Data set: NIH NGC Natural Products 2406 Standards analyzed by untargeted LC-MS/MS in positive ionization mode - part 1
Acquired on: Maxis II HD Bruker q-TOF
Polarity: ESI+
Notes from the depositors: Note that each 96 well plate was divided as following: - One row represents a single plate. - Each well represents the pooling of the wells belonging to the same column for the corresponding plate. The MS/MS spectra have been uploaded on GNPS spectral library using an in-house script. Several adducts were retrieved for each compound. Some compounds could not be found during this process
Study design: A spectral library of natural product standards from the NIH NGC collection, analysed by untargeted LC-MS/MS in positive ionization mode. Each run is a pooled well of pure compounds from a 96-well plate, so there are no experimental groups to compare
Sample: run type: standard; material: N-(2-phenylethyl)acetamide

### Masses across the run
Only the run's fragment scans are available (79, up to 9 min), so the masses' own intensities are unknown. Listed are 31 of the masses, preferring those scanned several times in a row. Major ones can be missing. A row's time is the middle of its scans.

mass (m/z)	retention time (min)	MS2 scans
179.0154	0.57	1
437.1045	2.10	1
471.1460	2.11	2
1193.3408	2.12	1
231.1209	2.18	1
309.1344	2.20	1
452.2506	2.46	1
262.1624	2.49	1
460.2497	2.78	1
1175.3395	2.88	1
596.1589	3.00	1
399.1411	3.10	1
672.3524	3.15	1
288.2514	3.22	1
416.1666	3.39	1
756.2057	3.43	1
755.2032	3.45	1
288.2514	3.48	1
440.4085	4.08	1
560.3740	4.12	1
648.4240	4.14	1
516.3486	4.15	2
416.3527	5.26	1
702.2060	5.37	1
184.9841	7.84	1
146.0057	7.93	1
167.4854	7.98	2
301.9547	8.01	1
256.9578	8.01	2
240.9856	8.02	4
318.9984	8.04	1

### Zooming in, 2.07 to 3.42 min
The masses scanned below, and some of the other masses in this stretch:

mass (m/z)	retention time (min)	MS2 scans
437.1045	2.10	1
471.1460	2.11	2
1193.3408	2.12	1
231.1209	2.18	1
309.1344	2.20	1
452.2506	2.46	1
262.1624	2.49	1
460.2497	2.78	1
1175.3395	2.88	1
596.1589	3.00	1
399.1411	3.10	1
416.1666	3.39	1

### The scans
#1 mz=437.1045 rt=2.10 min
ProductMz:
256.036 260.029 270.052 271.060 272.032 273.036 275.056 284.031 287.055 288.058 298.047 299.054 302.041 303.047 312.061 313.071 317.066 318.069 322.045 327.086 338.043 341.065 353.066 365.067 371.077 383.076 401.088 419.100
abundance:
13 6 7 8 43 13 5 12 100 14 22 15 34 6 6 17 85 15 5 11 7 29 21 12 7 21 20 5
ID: C20H21O11+; most likely C20H20O11 as [M+H]+. No structure assigned. Confidence 0.92.
Structure candidates for C20H20O11 [M+H]+, most likely first:
  Irisxanthone, COc1c(O)ccc2c(=O)c3c(O)c(C4OC(CO)C(O)C(O)C4O)c(O)cc3oc12 0.20
  7-O-Methylmangiferin, COc1cc2c(=O)c3c(O)c(C4OC(CO)C(O)C(O)C4O)c(O)cc3oc2cc1O 0.09
  Homomangiferin, COc1cc2oc3cc(O)c(O)cc3c(=O)c2c(O)c1C1OC(CO)C(O)C(O)C1O 0.04
  not listed 0.67
Peak assignments:
  419.100 = C20H19O10+
  401.088 = C20H17O9+
  383.076 = C20H15O8+
  371.077 = C19H15O8+
  365.067 = C20H13O7+
  353.066 = C19H13O7+
  341.065 = C18H13O7+
  327.086 = C18H15O6+
  317.066 = C16H13O7+
  313.071 = C17H13O6+
  299.054 = C16H11O6+
  287.055 = C15H11O6+
  275.056 = C14H11O6+
  271.060 = C15H11O5+

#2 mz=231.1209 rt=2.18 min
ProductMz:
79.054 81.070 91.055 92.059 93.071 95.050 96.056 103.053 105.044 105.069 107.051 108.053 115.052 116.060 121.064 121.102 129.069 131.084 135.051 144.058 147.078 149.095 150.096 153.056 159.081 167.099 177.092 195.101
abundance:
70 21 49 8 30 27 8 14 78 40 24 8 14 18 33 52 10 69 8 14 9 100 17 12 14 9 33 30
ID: C11H19O5+; most likely C11H18O5 as [M+H]+. No structure assigned. Confidence 0.88.
Structure candidates for C11H18O5 [M+H]+, most likely first:
  9-hydroxyhexylitaconic acid, C=C(C(=O)O)C(CCCCC(C)O)C(=O)O 0.09
  2-(6-hydroxyhexyl)-3-methylidenebutanedioic acid, C=C(C(=O)O)C(CCCCCCO)C(=O)O 0.07
  not listed 0.84
Peak assignments:
  195.101 = C11H15O3+
  177.092 = C11H13O2+
  159.081 = C11H11O+
  153.056 = C8H9O3+
  149.095 = C10H13O+
  131.084 = C10H11+
  129.069 = C10H9+
  121.102 = C9H13+
  121.064 = C8H9O+
  105.069 = C8H9+
  103.053 = C8H7+
  95.050 = C6H7O+
  93.071 = C7H9+
  91.055 = C7H7+
  81.070 = C6H9+
  79.054 = C6H7+

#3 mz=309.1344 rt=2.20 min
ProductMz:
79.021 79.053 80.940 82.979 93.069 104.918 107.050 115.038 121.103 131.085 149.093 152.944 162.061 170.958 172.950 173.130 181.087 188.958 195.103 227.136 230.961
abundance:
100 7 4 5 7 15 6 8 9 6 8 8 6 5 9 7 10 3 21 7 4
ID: The ion is C16H21O6+. A better scan would help confirm this. Some main peaks are unassigned, so the spectrum may be mixed.

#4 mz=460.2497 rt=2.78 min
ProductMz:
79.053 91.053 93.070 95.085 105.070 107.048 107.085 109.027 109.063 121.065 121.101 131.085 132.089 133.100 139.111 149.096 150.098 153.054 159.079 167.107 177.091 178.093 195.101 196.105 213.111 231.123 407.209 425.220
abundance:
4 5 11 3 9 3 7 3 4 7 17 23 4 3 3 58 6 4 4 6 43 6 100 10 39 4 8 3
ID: Tentative composition C22H38NO9+. Confidence 0.87.
Structure candidates for C22H34O9 [M+NH4]+, most likely first:
  Asperwelwinate A, C=C(C(=O)O)C(CCCCCCOC(=O)C(CCCCCCO)C(=C)C(=O)O)C(=O)O 0.07
  Asperwelwinate B, C=C(C(=O)O)C(CCCCCCOC(=O)C(CCCCC(C)O)C(=C)C(=O)O)C(=O)O 0.04
  not listed 0.89
Peak assignments:
  407.209 = C22H31O7+
  231.123 = C11H19O5+
  213.111 = C11H17O4+
  195.101 = C11H15O3+
  177.091 = C11H13O2+
  167.107 = C10H15O2+
  153.054 = C8H9O3+
  149.096 = C10H13O+
  131.085 = C10H11+
  121.101 = C9H13+
  121.065 = C8H9O+
  107.085 = C8H11+
  105.070 = C8H9+
  93.070 = C7H9+
  91.053 = C7H7+
  79.053 = C6H7+

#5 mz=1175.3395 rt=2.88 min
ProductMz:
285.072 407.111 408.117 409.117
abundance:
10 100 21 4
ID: Tentative composition C54H63O29+. This ion alone may not settle the call. Confidence 0.54.

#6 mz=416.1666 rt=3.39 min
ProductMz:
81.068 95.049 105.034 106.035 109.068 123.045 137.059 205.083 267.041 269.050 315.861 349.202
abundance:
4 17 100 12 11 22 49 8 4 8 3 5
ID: [M+NH4]+ of C22H22O7; a weak lead is COC1C=C(COC(=O)c2ccccc2)C(O)C(OC(=O)c2ccccc2)C1O or something close to it. Confidence 0.58.
Structure candidates for C22H22O7 [M+NH4]+, most likely first:
  COC1C=C(COC(=O)c2ccccc2)C(O)C(OC(=O)c2ccccc2)C1O 0.41
  CC1(C)OC2OC(COC(=O)c3ccccc3)C(OC(=O)c3ccccc3)C2O1 0.03
  not listed 0.56
Peak assignments:
  137.059 = C8H9O2+
  123.045 = C7H7O2+
  105.034 = C7H5O+
  95.049 = C6H7O+

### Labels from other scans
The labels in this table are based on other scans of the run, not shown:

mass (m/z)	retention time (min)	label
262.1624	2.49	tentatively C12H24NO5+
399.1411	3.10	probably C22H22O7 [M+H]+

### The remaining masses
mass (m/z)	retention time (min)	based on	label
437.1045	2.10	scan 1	probably C20H20O11 [M+H]+
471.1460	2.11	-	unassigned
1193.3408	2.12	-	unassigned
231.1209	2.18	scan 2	probably C11H18O5 [M+H]+
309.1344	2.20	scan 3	probably C16H21O6+ (the spectrum may be mixed)
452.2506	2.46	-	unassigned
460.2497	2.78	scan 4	tentatively C22H38NO9+
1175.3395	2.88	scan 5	tentatively C54H63O29+
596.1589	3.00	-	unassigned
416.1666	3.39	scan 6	tentatively COC1C=C(COC(=O)c2ccccc2)C(O)C(OC(=O)c2ccccc2)C1O or an isomer, C22H22O7 [M+NH4]+